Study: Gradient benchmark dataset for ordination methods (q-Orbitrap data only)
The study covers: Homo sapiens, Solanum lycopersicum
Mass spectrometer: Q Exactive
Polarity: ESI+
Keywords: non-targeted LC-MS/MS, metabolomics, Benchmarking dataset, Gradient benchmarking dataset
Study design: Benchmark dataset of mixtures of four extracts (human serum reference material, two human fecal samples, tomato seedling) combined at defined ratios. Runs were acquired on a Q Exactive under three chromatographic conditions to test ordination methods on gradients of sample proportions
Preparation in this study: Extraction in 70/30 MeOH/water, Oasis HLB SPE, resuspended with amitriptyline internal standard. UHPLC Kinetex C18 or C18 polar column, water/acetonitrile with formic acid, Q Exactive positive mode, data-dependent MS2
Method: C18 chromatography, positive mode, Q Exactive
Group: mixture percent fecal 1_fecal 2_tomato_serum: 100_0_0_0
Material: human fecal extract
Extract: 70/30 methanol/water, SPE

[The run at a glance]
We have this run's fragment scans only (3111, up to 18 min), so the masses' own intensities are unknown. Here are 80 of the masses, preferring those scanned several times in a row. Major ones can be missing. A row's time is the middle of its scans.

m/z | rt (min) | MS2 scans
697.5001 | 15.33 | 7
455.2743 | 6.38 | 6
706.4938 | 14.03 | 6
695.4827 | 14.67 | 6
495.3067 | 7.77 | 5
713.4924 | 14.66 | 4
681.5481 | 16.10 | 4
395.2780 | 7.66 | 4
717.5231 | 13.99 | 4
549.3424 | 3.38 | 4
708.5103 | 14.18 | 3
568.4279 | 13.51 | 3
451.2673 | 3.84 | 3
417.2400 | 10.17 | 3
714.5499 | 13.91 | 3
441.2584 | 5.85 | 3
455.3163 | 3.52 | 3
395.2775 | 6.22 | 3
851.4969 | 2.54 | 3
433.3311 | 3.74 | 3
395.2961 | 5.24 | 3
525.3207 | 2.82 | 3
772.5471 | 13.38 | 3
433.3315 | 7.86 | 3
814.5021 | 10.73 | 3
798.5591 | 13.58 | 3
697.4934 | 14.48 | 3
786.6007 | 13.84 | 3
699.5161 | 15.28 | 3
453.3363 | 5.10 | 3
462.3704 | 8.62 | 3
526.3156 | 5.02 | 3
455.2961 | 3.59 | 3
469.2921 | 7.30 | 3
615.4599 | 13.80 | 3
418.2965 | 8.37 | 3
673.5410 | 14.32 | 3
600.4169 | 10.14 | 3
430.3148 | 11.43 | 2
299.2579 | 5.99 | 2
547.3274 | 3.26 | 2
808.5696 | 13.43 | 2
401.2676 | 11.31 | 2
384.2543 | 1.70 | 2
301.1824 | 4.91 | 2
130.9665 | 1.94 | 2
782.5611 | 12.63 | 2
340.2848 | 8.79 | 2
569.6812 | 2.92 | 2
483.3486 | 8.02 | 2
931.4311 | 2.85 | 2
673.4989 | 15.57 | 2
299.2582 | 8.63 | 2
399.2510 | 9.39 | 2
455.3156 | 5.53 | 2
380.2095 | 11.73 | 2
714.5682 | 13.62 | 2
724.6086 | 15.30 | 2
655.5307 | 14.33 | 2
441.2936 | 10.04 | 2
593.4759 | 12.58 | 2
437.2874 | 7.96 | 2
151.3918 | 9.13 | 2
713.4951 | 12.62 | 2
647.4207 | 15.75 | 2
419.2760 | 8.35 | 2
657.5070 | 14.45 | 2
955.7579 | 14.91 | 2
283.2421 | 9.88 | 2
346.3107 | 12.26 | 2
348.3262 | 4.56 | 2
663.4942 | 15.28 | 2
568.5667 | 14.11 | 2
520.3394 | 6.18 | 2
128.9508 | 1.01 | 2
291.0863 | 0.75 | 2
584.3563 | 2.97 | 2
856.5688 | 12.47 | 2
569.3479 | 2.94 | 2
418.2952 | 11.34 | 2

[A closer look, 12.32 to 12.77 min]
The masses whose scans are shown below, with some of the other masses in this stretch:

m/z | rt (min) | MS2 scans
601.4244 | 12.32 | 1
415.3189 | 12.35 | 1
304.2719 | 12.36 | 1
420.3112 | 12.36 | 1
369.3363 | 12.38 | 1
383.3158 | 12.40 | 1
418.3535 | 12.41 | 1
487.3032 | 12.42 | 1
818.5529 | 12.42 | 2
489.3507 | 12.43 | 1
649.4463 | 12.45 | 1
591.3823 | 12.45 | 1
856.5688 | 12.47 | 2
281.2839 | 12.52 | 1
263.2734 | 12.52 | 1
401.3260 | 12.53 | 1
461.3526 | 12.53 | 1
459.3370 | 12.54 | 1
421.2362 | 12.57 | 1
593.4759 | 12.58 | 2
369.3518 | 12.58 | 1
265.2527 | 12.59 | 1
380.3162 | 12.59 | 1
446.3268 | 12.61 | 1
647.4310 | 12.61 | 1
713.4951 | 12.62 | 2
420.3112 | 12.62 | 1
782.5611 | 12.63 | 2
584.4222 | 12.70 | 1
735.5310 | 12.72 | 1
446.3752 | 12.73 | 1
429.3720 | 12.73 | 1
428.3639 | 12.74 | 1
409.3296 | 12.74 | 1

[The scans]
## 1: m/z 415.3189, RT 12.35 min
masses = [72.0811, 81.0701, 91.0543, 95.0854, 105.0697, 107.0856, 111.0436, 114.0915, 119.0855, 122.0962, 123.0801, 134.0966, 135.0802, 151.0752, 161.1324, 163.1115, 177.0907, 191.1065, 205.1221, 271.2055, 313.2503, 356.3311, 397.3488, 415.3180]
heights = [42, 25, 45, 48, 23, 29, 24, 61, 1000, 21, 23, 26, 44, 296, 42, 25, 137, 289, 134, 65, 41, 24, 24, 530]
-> Low-mass fragments fit 119.0855 C9H11+, 114.0915 C6H12NO+. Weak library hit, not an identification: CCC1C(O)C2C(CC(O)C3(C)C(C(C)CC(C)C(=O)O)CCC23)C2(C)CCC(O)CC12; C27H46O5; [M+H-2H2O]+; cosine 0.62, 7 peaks.

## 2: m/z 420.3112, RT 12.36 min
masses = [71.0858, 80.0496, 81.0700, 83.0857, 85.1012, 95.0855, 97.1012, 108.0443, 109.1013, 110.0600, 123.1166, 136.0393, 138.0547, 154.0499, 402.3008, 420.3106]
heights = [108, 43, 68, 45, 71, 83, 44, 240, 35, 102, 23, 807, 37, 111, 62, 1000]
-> Composition C25H42NO4+; not identified further. (p = 1.00). Likely class: Benzene and substituted derivatives.
Peak formulas, by exact mass:
- 420.3106 C25H42NO4+ (precursor)
- 402.3008 C25H40NO3+
- 154.0499 C7H8NO3+
- 138.0547 C7H8NO2+
- 136.0393 C7H6NO2+
- 110.0600 C6H8NO+
- 109.1013 C8H13+
- 108.0443 C6H6NO+
- 97.1012 C7H13+
- 95.0855 C7H11+
- 85.1012 C6H13+
- 83.0857 C6H11+
- 81.0700 C6H9+
- 80.0496 C5H6N+
- 71.0858 C5H11+

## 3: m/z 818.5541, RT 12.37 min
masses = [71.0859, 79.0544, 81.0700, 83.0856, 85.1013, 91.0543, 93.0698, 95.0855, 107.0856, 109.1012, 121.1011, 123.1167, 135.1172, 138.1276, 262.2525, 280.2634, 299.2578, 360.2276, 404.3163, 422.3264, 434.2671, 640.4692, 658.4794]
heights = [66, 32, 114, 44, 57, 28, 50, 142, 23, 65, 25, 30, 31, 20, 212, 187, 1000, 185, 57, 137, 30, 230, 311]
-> Low-mass fragments fit 109.1012 C8H13+, 95.0855 C7H11+, 93.0698 C7H9+, 85.1013 C6H13+, 81.0700 C6H9+, 71.0859 C5H11+.

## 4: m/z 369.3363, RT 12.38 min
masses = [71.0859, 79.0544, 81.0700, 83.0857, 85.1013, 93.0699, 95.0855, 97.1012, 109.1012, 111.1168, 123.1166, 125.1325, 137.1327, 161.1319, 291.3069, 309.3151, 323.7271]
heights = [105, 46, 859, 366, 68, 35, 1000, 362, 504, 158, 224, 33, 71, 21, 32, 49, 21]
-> Composition C23H45O3+; not identified further. (p = 1.00).
Peak formulas, by exact mass:
- 309.3151 C21H41O+
- 137.1327 C10H17+
- 111.1168 C8H15+
- 109.1012 C8H13+
- 97.1012 C7H13+
- 95.0855 C7H11+
- 85.1013 C6H13+
- 83.0857 C6H11+
- 81.0700 C6H9+
- 79.0544 C6H7+
- 71.0859 C5H11+

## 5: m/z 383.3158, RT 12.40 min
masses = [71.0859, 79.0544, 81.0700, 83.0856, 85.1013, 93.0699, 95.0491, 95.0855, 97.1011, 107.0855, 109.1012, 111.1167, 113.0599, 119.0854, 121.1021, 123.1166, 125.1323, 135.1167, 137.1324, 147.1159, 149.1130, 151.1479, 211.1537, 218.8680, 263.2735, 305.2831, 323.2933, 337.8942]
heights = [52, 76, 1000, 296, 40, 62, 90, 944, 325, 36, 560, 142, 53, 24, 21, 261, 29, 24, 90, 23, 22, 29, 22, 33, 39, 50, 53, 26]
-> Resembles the [M+H-H2O]+ spectrum of 2,4-dihydroxyheptadecyl acetate (CCCCCCCCCCCCCC(O)CC(O)COC(C)=O, m/z 313.2737); the precursor differs by +C4H6O. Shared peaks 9, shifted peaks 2. Ion formula C23H43O4+. The scaffold is a hypothesis.
Peak formulas, by exact mass:
- 323.2933 C21H39O2+
- 305.2831 C21H37O+
- 137.1324 C10H17+
- 111.1167 C8H15+
- 109.1012 C8H13+
- 97.1011 C7H13+
- 95.0855 C7H11+
- 93.0699 C7H9+
- 83.0856 C6H11+
- 81.0700 C6H9+
- 79.0544 C6H7+

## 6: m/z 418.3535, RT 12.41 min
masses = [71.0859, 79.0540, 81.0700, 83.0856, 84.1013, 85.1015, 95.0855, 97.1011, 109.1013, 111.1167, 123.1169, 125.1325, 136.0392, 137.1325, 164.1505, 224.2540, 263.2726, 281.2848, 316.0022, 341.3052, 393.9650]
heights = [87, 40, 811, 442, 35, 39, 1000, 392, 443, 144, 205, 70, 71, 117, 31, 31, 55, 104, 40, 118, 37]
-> Candidate ion formulas, none certain: C23H48NO5+, score 0.62. Under C23H48NO5+: peaks explained: 341.3052 C21H41O3+, 137.1325 C10H17+, 125.1325 C9H17+, 111.1167 C8H15+, 109.1013 C8H13+, 97.1011 C7H13+, 95.0855 C7H11+, 83.0856 C6H11+, 81.0700 C6H9+, 71.0859 C5H11+.

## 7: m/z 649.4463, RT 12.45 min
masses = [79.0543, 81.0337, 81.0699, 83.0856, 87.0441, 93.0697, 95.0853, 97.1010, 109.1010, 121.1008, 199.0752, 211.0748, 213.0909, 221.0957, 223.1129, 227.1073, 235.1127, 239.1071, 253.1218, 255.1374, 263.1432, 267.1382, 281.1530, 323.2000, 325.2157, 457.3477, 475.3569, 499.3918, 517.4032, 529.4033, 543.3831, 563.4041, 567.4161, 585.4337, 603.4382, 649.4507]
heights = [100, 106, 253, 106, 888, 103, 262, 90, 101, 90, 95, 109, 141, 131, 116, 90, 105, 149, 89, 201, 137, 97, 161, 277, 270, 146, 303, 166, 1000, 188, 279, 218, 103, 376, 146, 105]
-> Best ion formula, uncertain: C41H61O6+. (p = 0.75).
Peak formulas, by exact mass:
- 649.4507 C41H61O6+ (precursor)
- 543.3831 C37H51O3+
- 529.4033 C37H53O2+
- 517.4032 C36H53O2+
- 499.3918 C36H51O+
- 475.3569 C33H47O2+
- 457.3477 C33H45O+
- 325.2157 C22H29O2+
- 323.2000 C22H27O2+
- 281.1530 C19H21O2+
- 267.1382 C18H19O2+
- 263.1432 C19H19O+
- 255.1374 C17H19O2+
- 253.1218 C17H17O2+
- 239.1071 C16H15O2+
- 227.1073 C15H15O2+
- 221.0957 C16H13O+
- 213.0909 C14H13O2+
- 211.0748 C14H11O2+
- 199.0752 C13H11O2+
- 109.1010 C8H13+
- 97.1010 C7H13+
- 95.0853 C7H11+
- 93.0697 C7H9+
- 87.0441 C4H7O2+
- 83.0856 C6H11+
- 81.0699 C6H9+
- 81.0337 C5H5O+
- 79.0543 C6H7+

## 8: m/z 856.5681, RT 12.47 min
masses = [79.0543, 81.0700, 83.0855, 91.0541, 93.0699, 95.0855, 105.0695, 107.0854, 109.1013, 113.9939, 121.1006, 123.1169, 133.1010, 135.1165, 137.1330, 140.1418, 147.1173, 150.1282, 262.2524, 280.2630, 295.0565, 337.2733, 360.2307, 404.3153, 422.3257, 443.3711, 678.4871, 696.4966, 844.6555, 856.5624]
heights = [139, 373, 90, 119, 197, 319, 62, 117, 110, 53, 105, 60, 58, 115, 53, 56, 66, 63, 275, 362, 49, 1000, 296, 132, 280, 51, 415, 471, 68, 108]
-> Low-mass fragments fit 150.1282 C10H16N+, 147.1173 C11H15+, 109.1013 C8H13+, 107.0854 C8H11+, 105.0695 C8H9+, 95.0855 C7H11+, 93.0699 C7H9+, 91.0541 C7H7+, 83.0855 C6H11+, 81.0700 C6H9+, 79.0543 C6H7+.

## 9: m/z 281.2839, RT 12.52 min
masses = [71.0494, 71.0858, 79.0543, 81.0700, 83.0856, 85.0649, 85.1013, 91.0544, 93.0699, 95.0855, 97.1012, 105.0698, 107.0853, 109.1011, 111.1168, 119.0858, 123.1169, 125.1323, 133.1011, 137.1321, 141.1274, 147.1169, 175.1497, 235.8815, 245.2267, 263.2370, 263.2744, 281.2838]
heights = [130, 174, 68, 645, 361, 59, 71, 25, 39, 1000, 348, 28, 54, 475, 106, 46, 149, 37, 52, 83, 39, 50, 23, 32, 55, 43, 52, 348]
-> Composition C19H37O+; not identified further. (p = 1.00).
Peak formulas, by exact mass:
- 281.2838 C19H37O+ (precursor)
- 137.1321 C10H17+
- 111.1168 C8H15+
- 109.1011 C8H13+
- 107.0853 C8H11+
- 97.1012 C7H13+
- 95.0855 C7H11+
- 85.1013 C6H13+
- 85.0649 C5H9O+
- 83.0856 C6H11+
- 81.0700 C6H9+
- 79.0543 C6H7+
- 71.0858 C5H11+
- 71.0494 C4H7O+

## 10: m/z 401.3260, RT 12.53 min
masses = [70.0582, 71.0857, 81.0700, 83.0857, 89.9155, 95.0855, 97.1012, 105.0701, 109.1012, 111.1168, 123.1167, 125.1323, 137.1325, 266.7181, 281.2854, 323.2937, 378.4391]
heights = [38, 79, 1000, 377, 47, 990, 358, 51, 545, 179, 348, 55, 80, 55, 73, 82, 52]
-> Likely formula C23H44O5 ([M+H]+, ion C23H45O5+). (p = 0.93).
Peak formulas, by exact mass:
- 323.2937 C21H39O2+
- 137.1325 C10H17+
- 125.1323 C9H17+
- 111.1168 C8H15+
- 109.1012 C8H13+
- 105.0701 C8H9+
- 97.1012 C7H13+
- 95.0855 C7H11+
- 83.0857 C6H11+
- 81.0700 C6H9+
- 71.0857 C5H11+

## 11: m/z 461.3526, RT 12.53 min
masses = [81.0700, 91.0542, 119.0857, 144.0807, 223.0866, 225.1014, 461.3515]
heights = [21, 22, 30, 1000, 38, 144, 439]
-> Level 3: related to FA 20:4 amide of tryptamine, with +CH2 (+14.0157 Da). (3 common, 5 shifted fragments) Ion C31H45N2O+, neutral C31H44N2O. Reads as one more CH2 (methylated form or homolog). The scaffold is a hypothesis.
Peak formulas, by exact mass:
- 461.3515 C31H45N2O+ (precursor)
- 144.0807 C10H10N+
- 119.0857 C9H11+
- 91.0542 C7H7+
- 81.0700 C6H9+

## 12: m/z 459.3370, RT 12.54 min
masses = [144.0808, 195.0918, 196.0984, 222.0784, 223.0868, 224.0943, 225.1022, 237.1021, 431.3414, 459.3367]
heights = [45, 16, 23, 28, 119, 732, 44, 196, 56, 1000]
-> C31H43N2O+ fits the precursor's mass; [M+H]+ of C31H42N2O. Structure not assigned.
Peak formulas, by exact mass:
- 459.3367 C31H43N2O+ (precursor)
- 431.3414 C30H43N2+
- 237.1021 C15H13N2O+
- 225.1022 C14H13N2O+
- 224.0943 C14H12N2O+•
- 223.0868 C14H11N2O+
- 144.0808 C10H10N+

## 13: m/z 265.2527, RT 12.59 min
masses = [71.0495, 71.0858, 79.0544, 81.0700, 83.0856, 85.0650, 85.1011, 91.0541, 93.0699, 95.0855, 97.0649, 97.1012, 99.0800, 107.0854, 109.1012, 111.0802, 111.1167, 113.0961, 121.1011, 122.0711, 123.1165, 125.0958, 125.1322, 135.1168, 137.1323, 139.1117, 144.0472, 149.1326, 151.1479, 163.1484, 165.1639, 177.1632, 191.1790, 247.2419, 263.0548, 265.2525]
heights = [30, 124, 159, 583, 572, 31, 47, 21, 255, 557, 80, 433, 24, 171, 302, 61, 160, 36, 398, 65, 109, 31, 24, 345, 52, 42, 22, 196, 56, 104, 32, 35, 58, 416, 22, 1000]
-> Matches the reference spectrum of FA 18:1: C18H34O2, ion [M+H-H2O]+. The chain is known only by its carbons and double bonds. Compound class: fatty acid.
Peak formulas, by exact mass:
- 265.2525 C18H33O+ (precursor)
- 247.2419 C18H31+
- 191.1790 C14H23+
- 177.1632 C13H21+
- 165.1639 C12H21+
- 163.1484 C12H19+
- 151.1479 C11H19+
- 149.1326 C11H17+
- 139.1117 C9H15O+
- 137.1323 C10H17+
- 125.1322 C9H17+
- 125.0958 C8H13O+
- 111.1167 C8H15+
- 111.0802 C7H11O+
- 109.1012 C8H13+
- 107.0854 C8H11+
- 99.0800 C6H11O+
- 97.1012 C7H13+
- 97.0649 C6H9O+
- 95.0855 C7H11+
- 93.0699 C7H9+
- 85.1011 C6H13+
- 85.0650 C5H9O+
- 83.0856 C6H11+
- 81.0700 C6H9+
- 79.0544 C6H7+
- 71.0858 C5H11+
- 71.0495 C4H7O+

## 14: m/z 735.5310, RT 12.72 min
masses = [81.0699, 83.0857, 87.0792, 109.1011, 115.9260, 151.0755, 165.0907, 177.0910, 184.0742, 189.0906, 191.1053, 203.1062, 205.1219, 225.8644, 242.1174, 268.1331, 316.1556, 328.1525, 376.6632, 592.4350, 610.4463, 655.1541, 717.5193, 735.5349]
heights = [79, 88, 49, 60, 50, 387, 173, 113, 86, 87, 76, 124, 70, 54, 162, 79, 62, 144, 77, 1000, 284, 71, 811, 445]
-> Precursor loses H2O to 717.5193. Low-mass fragments fit 151.0755 C9H11O2+, 109.1011 C8H13+, 83.0857 C6H11+, 81.0699 C6H9+.

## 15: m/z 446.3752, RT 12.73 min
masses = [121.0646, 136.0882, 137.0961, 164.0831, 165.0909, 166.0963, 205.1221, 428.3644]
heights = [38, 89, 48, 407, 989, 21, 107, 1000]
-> Precursor loses H2O to 428.3644. Candidate ion formulas, none certain: C27H48N3O2+, score 0.19; C25H53NO3P+, score 0.15.

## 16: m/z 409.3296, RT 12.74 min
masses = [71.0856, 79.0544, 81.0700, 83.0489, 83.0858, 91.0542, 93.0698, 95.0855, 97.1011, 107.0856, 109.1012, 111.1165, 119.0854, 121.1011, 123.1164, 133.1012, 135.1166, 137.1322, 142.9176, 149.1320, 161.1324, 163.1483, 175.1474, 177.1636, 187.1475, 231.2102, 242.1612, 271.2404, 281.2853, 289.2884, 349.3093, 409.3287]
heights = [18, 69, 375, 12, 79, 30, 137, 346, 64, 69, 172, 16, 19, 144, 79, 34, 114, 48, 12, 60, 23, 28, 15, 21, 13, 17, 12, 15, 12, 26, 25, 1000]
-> Tentatively the lipid MG 22:3 (C25H44O4, [M+H]+). (p = 0.67).
Peak formulas, by exact mass:
- 409.3287 C25H45O4+ (precursor)
- 349.3093 C23H41O2+
- 289.2884 C21H37+
- 231.2102 C17H27+
- 177.1636 C13H21+
- 163.1483 C12H19+
- 161.1324 C12H17+
- 149.1320 C11H17+
- 137.1322 C10H17+
- 119.0854 C9H11+
- 111.1165 C8H15+
- 109.1012 C8H13+
- 107.0856 C8H11+
- 97.1011 C7H13+
- 95.0855 C7H11+
- 93.0698 C7H9+
- 91.0542 C7H7+
- 83.0858 C6H11+
- 81.0700 C6H9+
- 79.0544 C6H7+
- 71.0856 C5H11+

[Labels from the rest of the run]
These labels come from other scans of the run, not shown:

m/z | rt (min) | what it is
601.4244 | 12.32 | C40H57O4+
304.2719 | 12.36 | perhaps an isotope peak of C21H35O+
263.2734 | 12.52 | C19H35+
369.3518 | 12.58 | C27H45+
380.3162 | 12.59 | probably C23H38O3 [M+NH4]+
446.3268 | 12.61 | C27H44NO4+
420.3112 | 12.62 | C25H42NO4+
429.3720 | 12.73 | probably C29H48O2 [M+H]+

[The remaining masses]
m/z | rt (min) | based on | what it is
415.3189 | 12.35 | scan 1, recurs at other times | unknown (perhaps background, or a peak's tail)
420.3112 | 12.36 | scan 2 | C25H42NO4+
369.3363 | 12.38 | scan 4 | C23H45O3+
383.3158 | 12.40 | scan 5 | C23H43O4+
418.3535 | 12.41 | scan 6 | unknown
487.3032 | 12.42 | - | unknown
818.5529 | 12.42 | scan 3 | unknown
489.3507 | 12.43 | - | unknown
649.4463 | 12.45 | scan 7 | tentatively C41H61O6+
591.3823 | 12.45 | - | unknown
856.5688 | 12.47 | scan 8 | unknown
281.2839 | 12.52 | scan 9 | C19H37O+
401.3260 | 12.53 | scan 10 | probably C23H44O5 [M+H]+
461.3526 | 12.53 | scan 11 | C31H45N2O+
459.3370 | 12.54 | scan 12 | probably C31H42N2O [M+H]+
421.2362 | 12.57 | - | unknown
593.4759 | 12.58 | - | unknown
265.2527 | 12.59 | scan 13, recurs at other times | putatively FA 18:1, C18H34O2 [M+H-H2O]+ (perhaps background, or a peak's tail)
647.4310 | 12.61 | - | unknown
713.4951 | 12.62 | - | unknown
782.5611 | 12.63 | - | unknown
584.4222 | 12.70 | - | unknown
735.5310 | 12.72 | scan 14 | unknown
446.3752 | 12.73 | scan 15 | unknown
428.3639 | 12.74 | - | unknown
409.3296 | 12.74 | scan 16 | tentatively MG 22:3, C25H44O4 [M+H]+